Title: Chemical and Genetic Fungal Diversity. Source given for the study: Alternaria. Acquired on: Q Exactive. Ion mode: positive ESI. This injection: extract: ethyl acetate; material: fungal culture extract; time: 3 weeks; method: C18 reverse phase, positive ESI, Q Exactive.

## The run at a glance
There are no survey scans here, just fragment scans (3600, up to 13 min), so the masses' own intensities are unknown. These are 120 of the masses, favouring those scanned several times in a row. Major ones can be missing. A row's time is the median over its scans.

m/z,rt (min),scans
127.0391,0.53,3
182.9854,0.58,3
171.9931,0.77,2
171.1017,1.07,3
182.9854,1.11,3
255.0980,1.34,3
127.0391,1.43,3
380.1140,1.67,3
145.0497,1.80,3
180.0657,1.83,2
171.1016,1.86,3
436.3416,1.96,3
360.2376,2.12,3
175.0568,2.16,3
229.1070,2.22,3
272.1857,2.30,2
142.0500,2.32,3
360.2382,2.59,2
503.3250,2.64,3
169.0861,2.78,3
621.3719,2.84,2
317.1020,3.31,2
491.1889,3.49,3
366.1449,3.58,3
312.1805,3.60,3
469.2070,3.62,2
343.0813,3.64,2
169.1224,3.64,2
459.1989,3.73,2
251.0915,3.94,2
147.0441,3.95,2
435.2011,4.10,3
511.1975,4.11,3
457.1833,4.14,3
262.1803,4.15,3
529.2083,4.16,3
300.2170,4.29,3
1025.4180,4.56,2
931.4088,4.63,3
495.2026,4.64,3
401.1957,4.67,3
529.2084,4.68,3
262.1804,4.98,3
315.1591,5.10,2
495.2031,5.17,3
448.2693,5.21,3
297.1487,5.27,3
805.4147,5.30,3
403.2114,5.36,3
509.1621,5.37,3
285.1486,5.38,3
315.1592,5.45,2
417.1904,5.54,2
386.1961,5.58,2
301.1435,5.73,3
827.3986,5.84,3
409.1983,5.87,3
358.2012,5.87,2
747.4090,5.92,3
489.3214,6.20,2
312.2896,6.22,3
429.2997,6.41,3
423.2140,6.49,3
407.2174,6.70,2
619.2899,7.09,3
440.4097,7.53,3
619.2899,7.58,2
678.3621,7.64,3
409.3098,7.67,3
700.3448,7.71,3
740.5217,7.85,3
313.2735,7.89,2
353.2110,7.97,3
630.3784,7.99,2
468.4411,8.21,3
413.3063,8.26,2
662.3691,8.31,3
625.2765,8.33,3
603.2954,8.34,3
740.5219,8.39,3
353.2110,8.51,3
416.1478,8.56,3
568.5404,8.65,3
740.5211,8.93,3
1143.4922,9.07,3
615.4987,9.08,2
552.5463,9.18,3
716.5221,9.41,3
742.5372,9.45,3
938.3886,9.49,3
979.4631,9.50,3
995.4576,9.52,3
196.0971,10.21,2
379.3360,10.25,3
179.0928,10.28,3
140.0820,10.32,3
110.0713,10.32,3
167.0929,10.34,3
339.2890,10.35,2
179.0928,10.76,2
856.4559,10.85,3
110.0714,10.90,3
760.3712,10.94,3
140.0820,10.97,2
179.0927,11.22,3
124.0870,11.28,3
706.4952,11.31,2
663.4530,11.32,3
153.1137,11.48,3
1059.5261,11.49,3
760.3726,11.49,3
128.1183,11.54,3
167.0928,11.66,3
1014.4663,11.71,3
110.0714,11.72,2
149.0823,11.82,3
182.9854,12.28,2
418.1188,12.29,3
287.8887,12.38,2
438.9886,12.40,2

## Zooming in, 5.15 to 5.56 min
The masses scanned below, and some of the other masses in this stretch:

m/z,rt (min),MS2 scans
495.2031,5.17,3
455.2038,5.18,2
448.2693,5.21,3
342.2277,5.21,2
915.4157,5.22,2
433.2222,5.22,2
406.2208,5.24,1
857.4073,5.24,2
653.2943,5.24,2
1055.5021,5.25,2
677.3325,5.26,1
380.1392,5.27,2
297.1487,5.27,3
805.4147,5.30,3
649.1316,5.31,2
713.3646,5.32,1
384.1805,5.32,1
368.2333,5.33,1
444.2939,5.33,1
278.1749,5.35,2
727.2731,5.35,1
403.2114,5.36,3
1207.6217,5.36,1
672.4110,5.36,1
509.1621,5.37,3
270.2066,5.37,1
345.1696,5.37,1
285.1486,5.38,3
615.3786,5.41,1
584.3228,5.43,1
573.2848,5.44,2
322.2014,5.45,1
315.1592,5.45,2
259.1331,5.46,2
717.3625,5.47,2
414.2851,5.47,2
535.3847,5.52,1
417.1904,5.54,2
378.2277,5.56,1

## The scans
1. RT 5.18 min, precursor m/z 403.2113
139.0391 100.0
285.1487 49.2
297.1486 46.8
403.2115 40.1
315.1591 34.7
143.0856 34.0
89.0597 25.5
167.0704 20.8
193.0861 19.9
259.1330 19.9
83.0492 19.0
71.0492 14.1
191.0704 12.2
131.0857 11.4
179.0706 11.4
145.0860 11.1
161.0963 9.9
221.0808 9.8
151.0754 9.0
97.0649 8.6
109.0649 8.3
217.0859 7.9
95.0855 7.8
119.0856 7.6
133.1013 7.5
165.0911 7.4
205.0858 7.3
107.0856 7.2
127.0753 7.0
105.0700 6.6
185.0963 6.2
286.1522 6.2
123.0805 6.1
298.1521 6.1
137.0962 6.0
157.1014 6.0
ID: Neutral formula C23H30O6 ([M+H]+); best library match Citreoviridin, SMILES COc1cc(=O)oc(C=CC=CC=CC(C)=CC2(C)OC(C)C(C)(O)C2O)c1C. Ambiguous: Citreoviridin 1b (COc1cc(C=CC=CC=CC(C)=CC2(C)OC(C)C(C)(O)C2O)oc(=O)c1C) fits too. (Pyrans).
Peak assignments: 403.2115 C23H31O6+ precursor; 315.1591 C19H23O4+ loss of C4H8O2; 297.1486 C19H21O3+ loss of C4H10O3; 285.1487 C18H21O3+ loss of C5H10O3; 259.1330 C16H19O3+ loss of C7H12O3; 221.0808 C12H13O4+ loss of C11H18O2; 217.0859 C13H13O3+ loss of C10H18O3; 205.0858 C12H13O3+ loss of C11H18O3; 193.0861 C11H13O3+; 191.0704 C11H11O3+; 185.0963 C13H13O+; 179.0706 C10H11O3+; 167.0704 C9H11O3+; 165.0911 C10H13O2+; 161.0963 C11H13O+; 157.1014 C12H13+; 151.0754 C9H11O2+; 145.0860 C7H13O3+; 143.0856 C11H11+; 139.0391 C7H7O3+; 137.0962 C9H13O+; 133.1013 C10H13+; 131.0857 C10H11+; 127.0753 C7H11O2+; 123.0805 C8H11O+; 119.0856 C9H11+; 109.0649 C7H9O+; 107.0856 C8H11+; 105.0700 C8H9+; 97.0649 C6H9O+; 95.0855 C7H11+; 83.0492 C5H7O+; 71.0492 C4H7O+

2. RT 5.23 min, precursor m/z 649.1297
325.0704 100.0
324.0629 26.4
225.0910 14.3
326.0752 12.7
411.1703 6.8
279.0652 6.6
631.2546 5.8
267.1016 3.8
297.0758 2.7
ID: The ion at 325.0704 would be the monomer if this is a proton-bound dimer. Candidate ion formulas, none certain: C31H25N2O14+ 0.32. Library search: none.

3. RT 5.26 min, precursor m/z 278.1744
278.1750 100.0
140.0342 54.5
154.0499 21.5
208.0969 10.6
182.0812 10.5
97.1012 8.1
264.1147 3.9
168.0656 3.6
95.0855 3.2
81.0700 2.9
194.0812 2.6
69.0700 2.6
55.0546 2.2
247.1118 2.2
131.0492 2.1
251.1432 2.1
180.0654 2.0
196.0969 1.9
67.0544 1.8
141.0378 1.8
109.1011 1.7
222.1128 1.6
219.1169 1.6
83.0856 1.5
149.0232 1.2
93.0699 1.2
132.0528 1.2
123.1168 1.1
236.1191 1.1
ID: Ion formula C16H24NO3+; adduct and structure open. Confidence 1.00.
Peak assignments: 278.1750 C16H24NO3+ precursor; 208.0969 C11H14NO3+ loss of C5H10; 194.0812 C10H12NO3+ loss of C6H12; 182.0812 C9H12NO3+ loss of C7H12; 168.0656 C8H10NO3+ loss of C8H14; 154.0499 C7H8NO3+ loss of C9H16; 140.0342 C6H6NO3+ loss of C10H18; 97.1012 C7H13+ loss of C9H11NO3; 95.0855 C7H11+ loss of C9H13NO3; 81.0700 C6H9+ loss of C10H15NO3; 69.0700 C5H9+; 55.0546 C4H7+

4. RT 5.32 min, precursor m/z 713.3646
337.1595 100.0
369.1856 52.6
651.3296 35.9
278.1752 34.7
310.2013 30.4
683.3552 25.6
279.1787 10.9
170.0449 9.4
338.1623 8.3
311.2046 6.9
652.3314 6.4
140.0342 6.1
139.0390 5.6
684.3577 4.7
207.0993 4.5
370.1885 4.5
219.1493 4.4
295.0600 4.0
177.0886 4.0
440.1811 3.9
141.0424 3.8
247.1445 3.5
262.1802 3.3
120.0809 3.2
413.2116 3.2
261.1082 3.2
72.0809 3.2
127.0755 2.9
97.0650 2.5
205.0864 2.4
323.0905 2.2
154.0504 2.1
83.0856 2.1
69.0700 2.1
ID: Losses from the precursor: CH2O to 683.3552. By mass alone: 170.0449 C7H8NO4+, 140.0342 C6H6NO3+, 139.0390 C7H7O3+. Formula: undetermined. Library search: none.

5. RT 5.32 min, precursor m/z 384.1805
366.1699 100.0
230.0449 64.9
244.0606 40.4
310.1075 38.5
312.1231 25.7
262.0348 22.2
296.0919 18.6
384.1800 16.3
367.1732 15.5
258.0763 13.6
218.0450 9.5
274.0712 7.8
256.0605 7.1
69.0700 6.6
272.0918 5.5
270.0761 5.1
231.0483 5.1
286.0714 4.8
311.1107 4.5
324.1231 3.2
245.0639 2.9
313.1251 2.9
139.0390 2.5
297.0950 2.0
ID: Ion formula C22H26NO5+; adduct and structure open. Confidence 0.99.
Peak assignments: 384.1800 C22H26NO5+ precursor; 366.1699 C22H24NO4+ loss of H2O; 312.1231 C18H18NO4+ loss of C4H8O; 310.1075 C18H16NO4+ loss of C4H10O; 296.0919 C17H14NO4+ loss of C5H12O; 286.0714 C15H12NO5+ loss of C7H14; 274.0712 C14H12NO5+ loss of C8H14; 272.0918 C15H14NO4+ loss of C7H12O; 270.0761 C15H12NO4+ loss of C7H14O; 258.0763 C14H12NO4+ loss of C8H14O; 256.0605 C14H10NO4+ loss of C8H16O; 244.0606 C13H10NO4+ loss of C9H16O; 230.0449 C12H8NO4+ loss of C10H18O; 218.0450 C11H8NO4+ loss of C11H18O; 69.0700 C5H9+

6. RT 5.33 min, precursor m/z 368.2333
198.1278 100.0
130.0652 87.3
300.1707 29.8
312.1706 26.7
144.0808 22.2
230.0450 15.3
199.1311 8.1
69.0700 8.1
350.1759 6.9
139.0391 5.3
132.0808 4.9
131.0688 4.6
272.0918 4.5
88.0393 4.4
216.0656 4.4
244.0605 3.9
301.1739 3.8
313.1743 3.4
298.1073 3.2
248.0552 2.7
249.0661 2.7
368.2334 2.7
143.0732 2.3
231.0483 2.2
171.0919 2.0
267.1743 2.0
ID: Likely formula C22H29N3O2 ([M+H]+, ion C22H30N3O2+). Confidence 0.97.
Ranked candidates for C22H29N3O2 [M+H]+: 11% CC(C)=CCC12CC3C(=O)NC(CC(C)C)C(=O)N3C1Nc1ccccc12; 7% Brevicompanine B, C=CC(C)(C)C12CC3C(=O)NC(CC(C)C)C(=O)N3C1Nc1ccccc12; 5% CC(C)=CCn1cc(CC2NC(=O)C(CC(C)C)NC2=O)c2ccccc21 (in silico); 5% CC(C)=CCc1[nH]c2ccccc2c1CC1NC(=O)C(CC(C)C)NC1=O; 72% not listed
Peak assignments: 368.2334 C22H30N3O2+ precursor; 312.1706 C18H22N3O2+ loss of C4H8; 300.1707 C17H22N3O2+ loss of C5H8; 198.1278 C14H16N+ loss of C8H14N2O2; 144.0808 C10H10N+; 132.0808 C9H10N+; 130.0652 C9H8N+; 88.0393 C3H6NO2+; 69.0700 C5H9+

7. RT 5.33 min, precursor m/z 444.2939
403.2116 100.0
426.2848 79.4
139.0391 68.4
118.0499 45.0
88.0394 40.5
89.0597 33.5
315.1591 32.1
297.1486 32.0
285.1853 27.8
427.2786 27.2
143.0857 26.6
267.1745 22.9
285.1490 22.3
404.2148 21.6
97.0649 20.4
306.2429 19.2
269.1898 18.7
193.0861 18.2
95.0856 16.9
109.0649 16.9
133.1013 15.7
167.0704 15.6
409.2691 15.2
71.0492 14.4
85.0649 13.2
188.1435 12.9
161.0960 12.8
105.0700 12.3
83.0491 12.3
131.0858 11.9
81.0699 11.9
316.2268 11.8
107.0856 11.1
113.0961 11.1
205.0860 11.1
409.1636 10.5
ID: Losses from the precursor: H2O to 426.2848. By mass alone: 143.0857 C11H11+, 139.0391 C7H7O3+, 133.1013 C10H13+, 131.0858 C10H11+, 118.0499 C4H8NO3+, 113.0961 C7H13O+, 109.0649 C7H9O+, 107.0856 C8H11+, 105.0700 C8H9+, 97.0649 C6H9O+, 95.0856 C7H11+, 89.0597 C4H9O2+, 88.0394 C3H6NO2+, 85.0649 C5H9O+, 83.0491 C5H7O+, 81.0699 C6H9+, 71.0492 C4H7O+. Formula: undetermined. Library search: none.

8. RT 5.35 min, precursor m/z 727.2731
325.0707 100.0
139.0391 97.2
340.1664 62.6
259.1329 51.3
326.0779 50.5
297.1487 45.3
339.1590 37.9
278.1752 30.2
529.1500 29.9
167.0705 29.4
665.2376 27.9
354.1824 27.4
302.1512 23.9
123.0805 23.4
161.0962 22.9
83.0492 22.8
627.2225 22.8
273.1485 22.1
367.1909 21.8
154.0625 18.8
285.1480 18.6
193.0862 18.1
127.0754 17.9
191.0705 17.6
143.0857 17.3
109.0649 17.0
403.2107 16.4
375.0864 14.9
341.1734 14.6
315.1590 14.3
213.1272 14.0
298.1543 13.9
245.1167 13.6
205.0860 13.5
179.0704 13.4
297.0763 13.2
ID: By mass alone: 143.0857 C11H11+, 139.0391 C7H7O3+, 127.0754 C7H11O2+, 123.0805 C8H11O+, 109.0649 C7H9O+, 83.0492 C5H7O+. Candidate ion formulas, none certain: C41H43O12+ 0.20. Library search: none.

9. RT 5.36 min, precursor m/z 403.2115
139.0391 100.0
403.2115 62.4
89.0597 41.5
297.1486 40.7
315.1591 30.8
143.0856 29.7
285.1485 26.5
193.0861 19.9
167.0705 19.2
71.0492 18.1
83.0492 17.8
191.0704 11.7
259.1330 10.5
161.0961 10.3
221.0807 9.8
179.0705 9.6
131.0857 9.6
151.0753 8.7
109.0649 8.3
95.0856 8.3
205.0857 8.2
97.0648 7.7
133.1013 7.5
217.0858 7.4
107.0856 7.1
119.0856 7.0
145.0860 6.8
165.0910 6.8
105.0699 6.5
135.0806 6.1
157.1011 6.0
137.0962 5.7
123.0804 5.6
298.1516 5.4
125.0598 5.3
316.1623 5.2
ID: C23H30O6, seen as [M+H]+. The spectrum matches Citreoviridin, COc1cc(=O)oc(C=CC=CC=CC(C)=CC2(C)OC(C)C(C)(O)C2O)c1C (MSI level 2). The spectrum does not separate it from Citreoviridin 1b (COc1cc(C=CC=CC=CC(C)=CC2(C)OC(C)C(C)(O)C2O)oc(=O)c1C). Compound class: Organoheterocyclic compounds > Pyrans.
Peak assignments: 403.2115 C23H31O6+ precursor; 315.1591 C19H23O4+ loss of C4H8O2; 297.1486 C19H21O3+ loss of C4H10O3; 285.1485 C18H21O3+ loss of C5H10O3; 259.1330 C16H19O3+ loss of C7H12O3; 221.0807 C12H13O4+ loss of C11H18O2; 217.0858 C13H13O3+ loss of C10H18O3; 205.0857 C12H13O3+ loss of C11H18O3; 193.0861 C11H13O3+; 191.0704 C11H11O3+; 179.0705 C10H11O3+; 167.0705 C9H11O3+; 165.0910 C10H13O2+; 161.0961 C11H13O+; 157.1011 C12H13+; 151.0753 C9H11O2+; 145.0860 C7H13O3+; 143.0856 C11H11+; 139.0391 C7H7O3+; 137.0962 C9H13O+; 135.0806 C9H11O+; 133.1013 C10H13+; 131.0857 C10H11+; 125.0598 C7H9O2+; 123.0804 C8H11O+; 119.0856 C9H11+; 109.0649 C7H9O+; 107.0856 C8H11+; 105.0699 C8H9+; 97.0648 C6H9O+; 95.0856 C7H11+; 83.0492 C5H7O+; 71.0492 C4H7O+

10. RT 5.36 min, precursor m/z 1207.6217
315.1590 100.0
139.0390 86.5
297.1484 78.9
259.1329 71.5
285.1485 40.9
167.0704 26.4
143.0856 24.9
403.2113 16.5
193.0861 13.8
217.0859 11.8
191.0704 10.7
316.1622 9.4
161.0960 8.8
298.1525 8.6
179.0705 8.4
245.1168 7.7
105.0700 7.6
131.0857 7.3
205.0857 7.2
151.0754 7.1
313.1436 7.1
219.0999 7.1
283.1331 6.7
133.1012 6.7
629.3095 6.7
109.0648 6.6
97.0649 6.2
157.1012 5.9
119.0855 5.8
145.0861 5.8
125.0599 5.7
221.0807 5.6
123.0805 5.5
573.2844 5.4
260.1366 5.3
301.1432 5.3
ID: By mass alone: 157.1012 C12H13+, 145.0861 C7H13O3+, 143.0856 C11H11+, 139.0390 C7H7O3+, 133.1012 C10H13+, 131.0857 C10H11+, 125.0599 C7H9O2+, 123.0805 C8H11O+, 119.0855 C9H11+, 109.0648 C7H9O+, 105.0700 C8H9+, 97.0649 C6H9O+. Formula: undetermined. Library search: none.

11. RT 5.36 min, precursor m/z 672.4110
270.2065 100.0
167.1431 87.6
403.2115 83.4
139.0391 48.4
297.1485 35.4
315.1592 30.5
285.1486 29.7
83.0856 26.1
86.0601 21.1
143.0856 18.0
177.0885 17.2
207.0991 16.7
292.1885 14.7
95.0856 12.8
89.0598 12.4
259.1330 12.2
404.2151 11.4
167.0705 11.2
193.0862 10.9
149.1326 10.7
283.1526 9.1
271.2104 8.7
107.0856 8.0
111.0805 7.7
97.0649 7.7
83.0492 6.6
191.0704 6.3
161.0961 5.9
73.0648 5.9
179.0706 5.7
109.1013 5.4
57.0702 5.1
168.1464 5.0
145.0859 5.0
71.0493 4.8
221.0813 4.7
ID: Best ion formula, uncertain: C38H58NO9+. Confidence 0.57.
Peak assignments: 403.2115 C23H31O6+; 315.1592 C19H23O4+; 297.1485 C19H21O3+; 285.1486 C18H21O3+; 270.2065 C15H28NO3+; 259.1330 C16H19O3+; 221.0813 C12H13O4+; 193.0862 C11H13O3+; 191.0704 C11H11O3+; 179.0706 C10H11O3+; 167.1431 C11H19O+; 167.0705 C9H11O3+; 161.0961 C11H13O+; 149.1326 C11H17+; 145.0859 C7H13O3+; 143.0856 C11H11+; 139.0391 C7H7O3+; 111.0805 C7H11O+; 109.1013 C8H13+; 107.0856 C8H11+; 97.0649 C6H9O+; 95.0856 C7H11+; 86.0601 C4H8NO+; 83.0856 C6H11+; 83.0492 C5H7O+; 73.0648 C4H9O+; 71.0493 C4H7O+; 57.0702 C4H9+

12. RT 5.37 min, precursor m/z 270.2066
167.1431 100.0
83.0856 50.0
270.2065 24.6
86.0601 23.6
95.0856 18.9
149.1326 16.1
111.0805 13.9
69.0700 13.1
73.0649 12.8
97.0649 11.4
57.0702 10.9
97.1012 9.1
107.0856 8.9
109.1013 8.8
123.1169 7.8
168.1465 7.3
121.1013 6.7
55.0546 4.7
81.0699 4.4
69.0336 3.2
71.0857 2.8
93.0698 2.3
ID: Ion formula C15H28NO3+; adduct and structure open. Confidence 0.96.
Peak assignments: 270.2065 C15H28NO3+ precursor; 167.1431 C11H19O+ loss of C4H9NO2; 149.1326 C11H17+ loss of C4H11NO3; 123.1169 C9H15+ loss of C6H13NO3; 121.1013 C9H13+ loss of C6H15NO3; 111.0805 C7H11O+ loss of C8H17NO2; 109.1013 C8H13+ loss of C7H15NO3; 107.0856 C8H11+ loss of C7H17NO3; 97.1012 C7H13+ loss of C8H15NO3; 97.0649 C6H9O+ loss of C9H19NO2; 95.0856 C7H11+ loss of C8H17NO3; 86.0601 C4H8NO+ loss of C11H20O2; 83.0856 C6H11+ loss of C9H17NO3; 81.0699 C6H9+ loss of C9H19NO3; 73.0649 C4H9O+ loss of C11H19NO2; 69.0700 C5H9+; 57.0702 C4H9+; 55.0546 C4H7+

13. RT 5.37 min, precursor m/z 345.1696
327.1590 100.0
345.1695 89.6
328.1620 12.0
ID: Likely formula C20H24O5 ([M+H]+, ion C20H25O5+). Confidence 0.71.
Ranked candidates for C20H24O5 [M+H]+: 8% CCCc1cc(=O)oc2c(C(O)CC)c(O)c3c(c12)OC(C)(C)C=C3; 6% CC1(C)CCCC2(C)c3c(c(O)c4cc(CO)oc4c3O)C(=O)CC12; 4% CC1(C)CCCC2(C)c3c(O)c4c(c(O)c3C(=O)CC12)C=C(O)CO4; 82% not listed
Peak assignments: 345.1695 C20H25O5+ precursor; 327.1590 C20H23O4+ loss of H2O

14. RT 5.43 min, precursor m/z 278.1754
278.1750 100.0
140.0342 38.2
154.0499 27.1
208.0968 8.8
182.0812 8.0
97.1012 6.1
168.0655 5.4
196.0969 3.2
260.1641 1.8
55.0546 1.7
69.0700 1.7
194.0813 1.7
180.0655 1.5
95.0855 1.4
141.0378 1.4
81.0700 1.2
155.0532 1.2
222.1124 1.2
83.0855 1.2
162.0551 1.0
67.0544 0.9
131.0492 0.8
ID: Ion formula C16H24NO3+; adduct and structure open. Confidence 1.00.
Peak assignments: 278.1750 C16H24NO3+ precursor; 260.1641 C16H22NO2+ loss of H2O; 208.0968 C11H14NO3+ loss of C5H10; 196.0969 C10H14NO3+ loss of C6H10; 194.0813 C10H12NO3+ loss of C6H12; 182.0812 C9H12NO3+ loss of C7H12; 168.0655 C8H10NO3+ loss of C8H14; 154.0499 C7H8NO3+ loss of C9H16; 140.0342 C6H6NO3+ loss of C10H18; 97.1012 C7H13+ loss of C9H11NO3; 69.0700 C5H9+; 55.0546 C4H7+

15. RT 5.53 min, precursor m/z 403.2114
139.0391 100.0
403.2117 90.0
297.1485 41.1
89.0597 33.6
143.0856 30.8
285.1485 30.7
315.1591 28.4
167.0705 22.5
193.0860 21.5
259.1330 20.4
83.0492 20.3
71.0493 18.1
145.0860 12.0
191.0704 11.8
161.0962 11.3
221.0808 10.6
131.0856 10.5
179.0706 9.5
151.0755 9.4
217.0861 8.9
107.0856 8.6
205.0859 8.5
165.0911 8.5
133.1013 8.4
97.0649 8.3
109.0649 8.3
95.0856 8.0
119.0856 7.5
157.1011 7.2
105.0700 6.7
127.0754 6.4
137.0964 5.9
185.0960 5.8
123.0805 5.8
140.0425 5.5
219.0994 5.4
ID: Neutral formula C23H30O6 ([M+H]+); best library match Citreoviridin, SMILES COc1cc(=O)oc(C=CC=CC=CC(C)=CC2(C)OC(C)C(C)(O)C2O)c1C. The spectrum does not separate it from Citreoviridin 1b (COc1cc(C=CC=CC=CC(C)=CC2(C)OC(C)C(C)(O)C2O)oc(=O)c1C). Belongs to Pyrans.
Peak assignments: 403.2117 C23H31O6+ precursor; 315.1591 C19H23O4+ loss of C4H8O2; 297.1485 C19H21O3+ loss of C4H10O3; 285.1485 C18H21O3+ loss of C5H10O3; 259.1330 C16H19O3+ loss of C7H12O3; 221.0808 C12H13O4+ loss of C11H18O2; 217.0861 C13H13O3+ loss of C10H18O3; 205.0859 C12H13O3+ loss of C11H18O3; 193.0860 C11H13O3+; 191.0704 C11H11O3+; 185.0960 C13H13O+; 179.0706 C10H11O3+; 167.0705 C9H11O3+; 165.0911 C10H13O2+; 161.0962 C11H13O+; 157.1011 C12H13+; 151.0755 C9H11O2+; 145.0860 C7H13O3+; 143.0856 C11H11+; 139.0391 C7H7O3+; 137.0964 C9H13O+; 133.1013 C10H13+; 131.0856 C10H11+; 127.0754 C7H11O2+; 123.0805 C8H11O+; 119.0856 C9H11+; 109.0649 C7H9O+; 107.0856 C8H11+; 105.0700 C8H9+; 97.0649 C6H9O+; 95.0856 C7H11+; 83.0492 C5H7O+; 71.0493 C4H7O+

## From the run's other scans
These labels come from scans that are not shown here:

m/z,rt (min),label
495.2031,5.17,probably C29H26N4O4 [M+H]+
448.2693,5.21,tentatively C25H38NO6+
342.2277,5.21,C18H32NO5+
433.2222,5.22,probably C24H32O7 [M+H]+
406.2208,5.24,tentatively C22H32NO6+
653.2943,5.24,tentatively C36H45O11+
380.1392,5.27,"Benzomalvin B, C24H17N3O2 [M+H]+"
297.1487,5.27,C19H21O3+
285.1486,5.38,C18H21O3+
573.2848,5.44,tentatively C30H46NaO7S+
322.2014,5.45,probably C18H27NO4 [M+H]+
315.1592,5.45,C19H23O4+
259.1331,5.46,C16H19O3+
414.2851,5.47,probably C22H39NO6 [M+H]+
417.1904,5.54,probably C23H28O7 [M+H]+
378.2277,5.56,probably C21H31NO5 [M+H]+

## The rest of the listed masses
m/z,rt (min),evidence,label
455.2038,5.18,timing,probably [M+Na]+ of the molecule that gives 433.2222 (C24H32O7)
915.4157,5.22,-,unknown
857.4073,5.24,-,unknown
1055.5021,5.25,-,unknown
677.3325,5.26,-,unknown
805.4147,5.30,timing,probably [2M+H]+ of the molecule that gives 403.2114 (putatively Citreoviridin or an isomer)
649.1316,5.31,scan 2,unknown
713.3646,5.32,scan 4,unknown
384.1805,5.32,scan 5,C22H26NO5+
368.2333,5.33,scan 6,probably C22H29N3O2 [M+H]+
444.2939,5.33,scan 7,unknown
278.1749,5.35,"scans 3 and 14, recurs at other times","C16H24NO3+ (perhaps background, or a peak's tail)"
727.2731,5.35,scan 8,unknown
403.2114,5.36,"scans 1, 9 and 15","putatively Citreoviridin or an isomer, C23H30O6 [M+H]+"
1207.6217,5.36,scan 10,unknown
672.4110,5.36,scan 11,tentatively C38H58NO9+
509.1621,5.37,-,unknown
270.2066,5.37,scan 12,C15H28NO3+
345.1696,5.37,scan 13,probably C20H24O5 [M+H]+
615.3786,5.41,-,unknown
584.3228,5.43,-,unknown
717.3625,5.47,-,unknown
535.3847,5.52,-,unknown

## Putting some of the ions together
- At 5.22 min, 2 masses probably come from one molecule, C24H32O7: 433.2222 [M+H]+ and 455.2038 [M+Na]+.
- At 5.36 min, 2 masses probably come from one molecule, putatively Citreoviridin or an isomer (C23H30O6): 403.2114 [M+H]+ and 805.4147 [2M+H]+.